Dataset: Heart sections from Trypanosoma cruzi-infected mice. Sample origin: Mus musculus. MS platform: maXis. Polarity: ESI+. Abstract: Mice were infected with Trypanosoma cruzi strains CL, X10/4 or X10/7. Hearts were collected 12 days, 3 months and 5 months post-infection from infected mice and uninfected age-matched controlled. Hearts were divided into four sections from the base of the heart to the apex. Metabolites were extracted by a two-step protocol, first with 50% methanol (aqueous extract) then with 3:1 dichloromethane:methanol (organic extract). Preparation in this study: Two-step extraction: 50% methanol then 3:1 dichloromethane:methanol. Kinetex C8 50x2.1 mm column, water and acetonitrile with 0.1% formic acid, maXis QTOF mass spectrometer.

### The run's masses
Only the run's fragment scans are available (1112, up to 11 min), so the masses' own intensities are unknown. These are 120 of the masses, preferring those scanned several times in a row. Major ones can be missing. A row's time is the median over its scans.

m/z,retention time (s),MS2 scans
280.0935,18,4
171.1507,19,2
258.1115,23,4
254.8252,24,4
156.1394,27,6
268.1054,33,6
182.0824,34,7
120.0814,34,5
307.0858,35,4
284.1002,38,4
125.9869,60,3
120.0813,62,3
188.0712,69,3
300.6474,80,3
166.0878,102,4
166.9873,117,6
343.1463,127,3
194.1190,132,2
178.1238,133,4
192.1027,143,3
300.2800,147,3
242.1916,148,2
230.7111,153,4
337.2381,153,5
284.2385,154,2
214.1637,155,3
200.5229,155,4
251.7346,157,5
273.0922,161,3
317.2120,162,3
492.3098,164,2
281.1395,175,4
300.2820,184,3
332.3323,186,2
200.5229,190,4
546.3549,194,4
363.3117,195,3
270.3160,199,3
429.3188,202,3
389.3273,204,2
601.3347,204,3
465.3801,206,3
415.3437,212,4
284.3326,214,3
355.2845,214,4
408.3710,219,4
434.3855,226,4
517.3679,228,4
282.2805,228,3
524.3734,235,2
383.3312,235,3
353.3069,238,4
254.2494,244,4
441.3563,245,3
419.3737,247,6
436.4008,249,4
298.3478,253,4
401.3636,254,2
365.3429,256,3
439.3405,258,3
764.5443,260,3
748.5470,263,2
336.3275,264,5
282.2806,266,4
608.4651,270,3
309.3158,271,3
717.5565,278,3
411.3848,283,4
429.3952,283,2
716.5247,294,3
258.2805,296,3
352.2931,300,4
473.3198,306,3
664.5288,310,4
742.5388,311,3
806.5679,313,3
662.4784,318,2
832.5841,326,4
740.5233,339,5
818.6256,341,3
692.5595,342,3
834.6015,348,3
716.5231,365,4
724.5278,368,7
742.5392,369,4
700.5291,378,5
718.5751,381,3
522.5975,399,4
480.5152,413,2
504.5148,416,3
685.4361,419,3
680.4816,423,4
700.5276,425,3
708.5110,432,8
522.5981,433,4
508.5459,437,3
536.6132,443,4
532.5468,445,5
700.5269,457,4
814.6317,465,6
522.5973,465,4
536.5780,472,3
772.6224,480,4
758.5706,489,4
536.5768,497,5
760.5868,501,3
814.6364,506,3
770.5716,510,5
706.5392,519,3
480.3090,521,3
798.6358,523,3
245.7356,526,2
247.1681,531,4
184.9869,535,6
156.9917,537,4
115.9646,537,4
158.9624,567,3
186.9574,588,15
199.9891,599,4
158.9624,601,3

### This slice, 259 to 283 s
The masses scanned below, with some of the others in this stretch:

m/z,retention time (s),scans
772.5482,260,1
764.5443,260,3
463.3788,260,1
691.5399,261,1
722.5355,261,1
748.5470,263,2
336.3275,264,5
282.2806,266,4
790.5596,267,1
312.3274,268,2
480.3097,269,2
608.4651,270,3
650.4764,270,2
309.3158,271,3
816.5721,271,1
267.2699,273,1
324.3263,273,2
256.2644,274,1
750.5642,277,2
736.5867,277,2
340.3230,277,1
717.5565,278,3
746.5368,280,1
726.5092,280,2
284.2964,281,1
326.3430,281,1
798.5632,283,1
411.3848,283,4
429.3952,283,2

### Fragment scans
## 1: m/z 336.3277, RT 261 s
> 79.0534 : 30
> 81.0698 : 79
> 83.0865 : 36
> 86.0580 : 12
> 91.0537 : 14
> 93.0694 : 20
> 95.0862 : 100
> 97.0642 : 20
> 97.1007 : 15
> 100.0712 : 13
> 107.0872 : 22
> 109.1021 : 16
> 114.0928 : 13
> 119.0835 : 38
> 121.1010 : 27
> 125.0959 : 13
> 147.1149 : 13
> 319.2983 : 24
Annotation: Tentative composition C22H42NO+.
Peak formulas, by exact mass: 79.0534 C6H7+; 81.0698 C6H9+; 83.0865 C6H11+; 91.0537 C7H7+; 93.0694 C7H9+; 95.0862 C7H11+; 97.0642 C6H9O+; 97.1007 C7H13+; 107.0872 C8H11+; 109.1021 C8H13+; 114.0928 C6H12NO+; 121.1010 C9H13+; 125.0959 C8H13O+; 319.2983 C22H39O+

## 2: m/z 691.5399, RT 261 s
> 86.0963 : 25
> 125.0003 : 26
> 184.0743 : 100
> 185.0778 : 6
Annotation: Likely formula C37H75N2O7P ([M+H]+, ion C37H76N2O7P+).
Peak formulas, by exact mass: 86.0963 C5H12N+

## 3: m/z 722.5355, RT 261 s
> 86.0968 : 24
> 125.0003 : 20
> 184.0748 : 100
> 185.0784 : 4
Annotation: A weak lead: PC 30:0;O, C38H76NO9P, [M+H]+.
Peak formulas, by exact mass: 86.0968 C5H12N+

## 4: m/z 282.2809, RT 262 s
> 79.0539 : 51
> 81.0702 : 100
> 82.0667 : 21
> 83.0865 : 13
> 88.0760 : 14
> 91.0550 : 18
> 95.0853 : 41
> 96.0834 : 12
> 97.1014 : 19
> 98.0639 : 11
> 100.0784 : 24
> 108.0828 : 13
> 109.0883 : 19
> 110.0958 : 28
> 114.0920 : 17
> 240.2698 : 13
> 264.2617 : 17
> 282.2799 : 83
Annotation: Composition C18H36NO+; not identified further. A better scan would help confirm this.
Peak formulas, by exact mass: 79.0539 C6H7+; 81.0702 C6H9+; 82.0667 C5H8N+; 83.0865 C6H11+; 88.0760 C4H10NO+; 91.0550 C7H7+; 95.0853 C7H11+; 97.1014 C7H13+; 110.0958 C7H12N+; 114.0920 C6H12NO+; 240.2698 C16H34N+; 282.2799 C18H36NO+ precursor

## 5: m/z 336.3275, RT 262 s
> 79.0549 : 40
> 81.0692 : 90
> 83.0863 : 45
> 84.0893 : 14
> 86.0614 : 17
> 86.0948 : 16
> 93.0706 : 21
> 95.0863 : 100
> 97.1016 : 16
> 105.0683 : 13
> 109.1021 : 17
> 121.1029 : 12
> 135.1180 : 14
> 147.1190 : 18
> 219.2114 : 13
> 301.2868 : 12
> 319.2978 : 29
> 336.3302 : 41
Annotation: Tentative composition C22H42NO+.
Peak formulas, by exact mass: 79.0549 C6H7+; 81.0692 C6H9+; 83.0863 C6H11+; 86.0614 C4H8NO+; 93.0706 C7H9+; 95.0863 C7H11+; 97.1016 C7H13+; 109.1021 C8H13+; 121.1029 C9H13+; 135.1180 C10H15+; 147.1190 C11H15+; 219.2114 C16H27+; 319.2978 C22H39O+; 336.3302 C22H42NO+ precursor

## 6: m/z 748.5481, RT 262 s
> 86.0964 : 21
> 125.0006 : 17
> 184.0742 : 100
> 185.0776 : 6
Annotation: Likely the lipid PC 32:1;O (C40H78NO9P, [M+H]+).
Peak formulas, by exact mass: 86.0964 C5H12N+

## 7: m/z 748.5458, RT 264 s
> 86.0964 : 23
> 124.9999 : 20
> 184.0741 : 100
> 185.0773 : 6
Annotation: Likely the lipid PC 32:1;O (C40H78NO9P, [M+H]+).
Peak formulas, by exact mass: 86.0964 C5H12N+

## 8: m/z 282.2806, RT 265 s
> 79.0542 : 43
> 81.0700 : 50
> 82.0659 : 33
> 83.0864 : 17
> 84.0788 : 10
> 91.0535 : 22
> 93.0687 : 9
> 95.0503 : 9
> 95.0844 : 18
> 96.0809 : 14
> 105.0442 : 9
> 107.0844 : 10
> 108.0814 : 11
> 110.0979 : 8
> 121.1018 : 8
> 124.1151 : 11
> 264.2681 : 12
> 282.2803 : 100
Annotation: Tentative composition C18H36NO+.
Peak formulas, by exact mass: 79.0542 C6H7+; 81.0700 C6H9+; 82.0659 C5H8N+; 83.0864 C6H11+; 91.0535 C7H7+; 93.0687 C7H9+; 95.0503 C6H7O+; 95.0844 C7H11+; 96.0809 C6H10N+; 107.0844 C8H11+; 108.0814 C7H10N+; 110.0979 C7H12N+; 121.1018 C9H13+; 264.2681 C18H34N+; 282.2803 C18H36NO+ precursor

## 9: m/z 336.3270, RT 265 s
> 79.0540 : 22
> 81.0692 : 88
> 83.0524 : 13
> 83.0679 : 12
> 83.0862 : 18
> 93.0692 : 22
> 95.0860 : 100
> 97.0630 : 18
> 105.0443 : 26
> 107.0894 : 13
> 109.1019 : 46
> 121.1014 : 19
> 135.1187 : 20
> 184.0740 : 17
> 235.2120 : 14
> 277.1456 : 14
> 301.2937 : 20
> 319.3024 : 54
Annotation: Tentative composition C22H42NO+.
Peak formulas, by exact mass: 79.0540 C6H7+; 81.0692 C6H9+; 83.0862 C6H11+; 93.0692 C7H9+; 95.0860 C7H11+; 109.1019 C8H13+; 121.1014 C9H13+; 135.1187 C10H15+; 319.3024 C22H39O+

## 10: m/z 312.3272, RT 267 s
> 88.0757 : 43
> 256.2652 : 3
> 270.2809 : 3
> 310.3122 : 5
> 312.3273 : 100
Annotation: Likely formula C20H41NO ([M+H]+, ion C20H42NO+).
Peak formulas, by exact mass: 88.0757 C4H10NO+; 256.2652 C16H34NO+; 270.2809 C17H36NO+; 312.3273 C20H42NO+ precursor
Candidates for C20H41NO [M+H]+, with the chance of each: 4-hexadecylmorpholine, CCCCCCCCCCCCCCCCN1CCOCC1, p=0.08; Icosanamide, CCCCCCCCCCCCCCCCCCCC(N)=O, p=0.03; N-hexadecyl-2-methylpropanamide, CCCCCCCCCCCCCCCCNC(=O)C(C)C, p=0.03; something else, p=0.86

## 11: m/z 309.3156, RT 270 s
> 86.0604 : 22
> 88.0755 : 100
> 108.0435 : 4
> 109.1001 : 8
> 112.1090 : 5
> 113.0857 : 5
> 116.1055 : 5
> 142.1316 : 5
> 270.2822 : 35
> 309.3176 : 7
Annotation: Fragments with one fitting formula: 88.0755 C4H10NO+, 86.0604 C4H8NO+.

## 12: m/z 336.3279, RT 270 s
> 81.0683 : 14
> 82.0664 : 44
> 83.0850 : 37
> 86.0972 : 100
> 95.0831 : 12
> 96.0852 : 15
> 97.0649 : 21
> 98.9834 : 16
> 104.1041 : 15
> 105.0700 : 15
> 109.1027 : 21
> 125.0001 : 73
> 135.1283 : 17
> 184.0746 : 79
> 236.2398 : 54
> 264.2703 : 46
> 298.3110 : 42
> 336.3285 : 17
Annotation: Fragments with one fitting formula: 109.1027 C8H13+, 86.0972 C5H12N+, 83.0850 C6H11+, 82.0664 C5H8N+.

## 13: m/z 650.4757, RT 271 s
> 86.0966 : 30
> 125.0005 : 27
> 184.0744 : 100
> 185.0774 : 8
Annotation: Fragments are those of a phosphatidylcholine. Mass fits PC 26:0, C34H68NO8P, as [M+H]+.
Peak formulas, by exact mass: 86.0966 C5H12N+

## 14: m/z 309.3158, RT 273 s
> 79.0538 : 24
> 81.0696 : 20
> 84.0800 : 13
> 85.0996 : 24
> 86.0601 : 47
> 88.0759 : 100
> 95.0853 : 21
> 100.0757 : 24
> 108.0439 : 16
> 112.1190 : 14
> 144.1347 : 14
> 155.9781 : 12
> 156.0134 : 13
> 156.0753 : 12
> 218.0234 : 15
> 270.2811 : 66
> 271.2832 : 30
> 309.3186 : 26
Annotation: Fragments with one fitting formula: 88.0759 C4H10NO+, 86.0601 C4H8NO+, 84.0800 C5H10N+.

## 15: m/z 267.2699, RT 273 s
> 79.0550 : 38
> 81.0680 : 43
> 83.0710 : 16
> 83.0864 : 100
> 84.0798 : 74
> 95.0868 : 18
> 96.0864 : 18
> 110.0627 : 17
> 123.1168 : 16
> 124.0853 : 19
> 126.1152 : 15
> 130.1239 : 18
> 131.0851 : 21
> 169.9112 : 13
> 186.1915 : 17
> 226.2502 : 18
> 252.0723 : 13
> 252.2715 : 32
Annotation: Fragments with one fitting formula: 95.0868 C7H11+, 83.0864 C6H11+.

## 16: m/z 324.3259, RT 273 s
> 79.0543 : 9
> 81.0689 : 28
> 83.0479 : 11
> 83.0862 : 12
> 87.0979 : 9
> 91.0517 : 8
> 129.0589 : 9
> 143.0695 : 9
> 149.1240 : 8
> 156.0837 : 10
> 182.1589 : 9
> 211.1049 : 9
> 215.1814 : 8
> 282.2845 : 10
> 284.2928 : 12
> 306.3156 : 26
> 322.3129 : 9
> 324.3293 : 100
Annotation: Tentative composition C21H42NO+.

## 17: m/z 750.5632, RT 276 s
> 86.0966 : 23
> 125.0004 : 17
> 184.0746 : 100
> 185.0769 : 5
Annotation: Composition C40H81NO9P+; not identified further. Likely class: Glycerophospholipids.
Peak formulas, by exact mass: 86.0966 C5H12N+

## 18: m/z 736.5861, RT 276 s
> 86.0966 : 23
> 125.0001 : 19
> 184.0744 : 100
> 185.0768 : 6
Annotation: A weak lead: PC O-32:0;O, C40H82NO8P, [M+H]+.
Peak formulas, by exact mass: 86.0966 C5H12N+

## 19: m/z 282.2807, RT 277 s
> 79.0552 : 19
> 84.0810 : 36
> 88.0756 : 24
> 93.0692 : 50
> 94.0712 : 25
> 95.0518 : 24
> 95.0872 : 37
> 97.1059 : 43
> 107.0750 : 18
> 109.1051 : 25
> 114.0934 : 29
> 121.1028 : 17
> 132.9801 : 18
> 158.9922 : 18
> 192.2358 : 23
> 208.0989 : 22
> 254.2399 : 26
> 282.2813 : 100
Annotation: Tentative composition C18H36NO+.

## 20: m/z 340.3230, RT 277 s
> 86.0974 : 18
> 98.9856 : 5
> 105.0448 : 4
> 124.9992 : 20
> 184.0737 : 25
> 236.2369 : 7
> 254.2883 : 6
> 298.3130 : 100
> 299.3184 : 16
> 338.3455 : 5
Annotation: Neutral losses: C2H2O to 298.3130. Formula candidates: C21H42NO2+ 0.53. The first would be C21H41NO2 as [M+H]+. If C21H42NO2+: fragment formulas: 298.3130 C19H40NO+, 236.2369 C16H30N+, 86.0974 C5H12N+.

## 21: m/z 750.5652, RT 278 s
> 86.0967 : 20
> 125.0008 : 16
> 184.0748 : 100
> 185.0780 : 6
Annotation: Composition C40H81NO9P+; not identified further. Likely class: Glycerophospholipids.
Peak formulas, by exact mass: 86.0967 C5H12N+

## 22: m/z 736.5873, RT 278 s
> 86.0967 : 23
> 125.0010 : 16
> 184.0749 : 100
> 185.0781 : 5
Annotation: A weak lead: PC O-32:0;O, C40H82NO8P, [M+H]+.
Peak formulas, by exact mass: 86.0967 C5H12N+

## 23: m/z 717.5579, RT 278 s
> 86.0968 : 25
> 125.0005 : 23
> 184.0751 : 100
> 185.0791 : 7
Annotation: Tentative composition C39H78N2O7P+.
Peak formulas, by exact mass: 86.0968 C5H12N+

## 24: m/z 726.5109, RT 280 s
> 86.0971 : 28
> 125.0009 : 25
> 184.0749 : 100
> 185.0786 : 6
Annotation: PC 32:4, C40H72NO8P, [M+H]+; phosphatidylcholine by its class-specific fragments.
Peak formulas, by exact mass: 86.0971 C5H12N+

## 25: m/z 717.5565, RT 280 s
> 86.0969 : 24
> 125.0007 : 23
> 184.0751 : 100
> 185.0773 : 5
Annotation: Tentative composition C39H78N2O7P+.
Peak formulas, by exact mass: 86.0969 C5H12N+

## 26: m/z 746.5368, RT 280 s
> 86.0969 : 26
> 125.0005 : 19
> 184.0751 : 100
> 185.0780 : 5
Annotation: [M+H]+ of PC 32:2;O, C40H76NO9P.
Peak formulas, by exact mass: 86.0969 C5H12N+

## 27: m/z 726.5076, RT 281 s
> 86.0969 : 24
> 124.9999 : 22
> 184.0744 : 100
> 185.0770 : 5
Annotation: Lipid: PC 32:4 (C40H72NO8P, [M+H]+).
Peak formulas, by exact mass: 86.0969 C5H12N+

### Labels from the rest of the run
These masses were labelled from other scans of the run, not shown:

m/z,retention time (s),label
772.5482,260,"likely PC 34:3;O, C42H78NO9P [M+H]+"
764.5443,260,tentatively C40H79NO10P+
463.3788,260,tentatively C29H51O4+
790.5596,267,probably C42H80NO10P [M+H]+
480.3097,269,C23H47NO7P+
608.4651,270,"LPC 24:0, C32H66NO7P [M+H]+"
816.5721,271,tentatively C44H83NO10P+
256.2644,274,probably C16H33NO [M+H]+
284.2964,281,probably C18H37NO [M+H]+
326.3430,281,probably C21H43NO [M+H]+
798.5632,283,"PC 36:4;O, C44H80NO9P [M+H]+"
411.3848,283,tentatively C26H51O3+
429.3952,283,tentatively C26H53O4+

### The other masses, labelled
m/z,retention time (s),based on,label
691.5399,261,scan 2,probably C37H75N2O7P [M+H]+
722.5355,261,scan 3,"tentatively PC 30:0;O, C38H76NO9P [M+H]+"
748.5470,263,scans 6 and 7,"likely PC 32:1;O, C40H78NO9P [M+H]+"
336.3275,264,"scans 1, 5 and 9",tentatively C22H42NO+
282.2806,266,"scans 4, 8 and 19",probably C18H36NO+
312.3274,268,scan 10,probably C20H41NO [M+H]+
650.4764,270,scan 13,"PC 26:0, C34H68NO8P [M+H]+"
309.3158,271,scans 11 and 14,unknown
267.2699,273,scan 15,unknown
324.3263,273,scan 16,tentatively C21H42NO+
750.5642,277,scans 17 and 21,C40H81NO9P+
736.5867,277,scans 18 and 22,"tentatively PC O-32:0;O, C40H82NO8P [M+H]+"
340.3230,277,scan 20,unknown
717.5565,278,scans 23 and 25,tentatively C39H78N2O7P+
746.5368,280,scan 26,"PC 32:2;O, C40H76NO9P [M+H]+"
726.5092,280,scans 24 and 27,"PC 32:4, C40H72NO8P [M+H]+"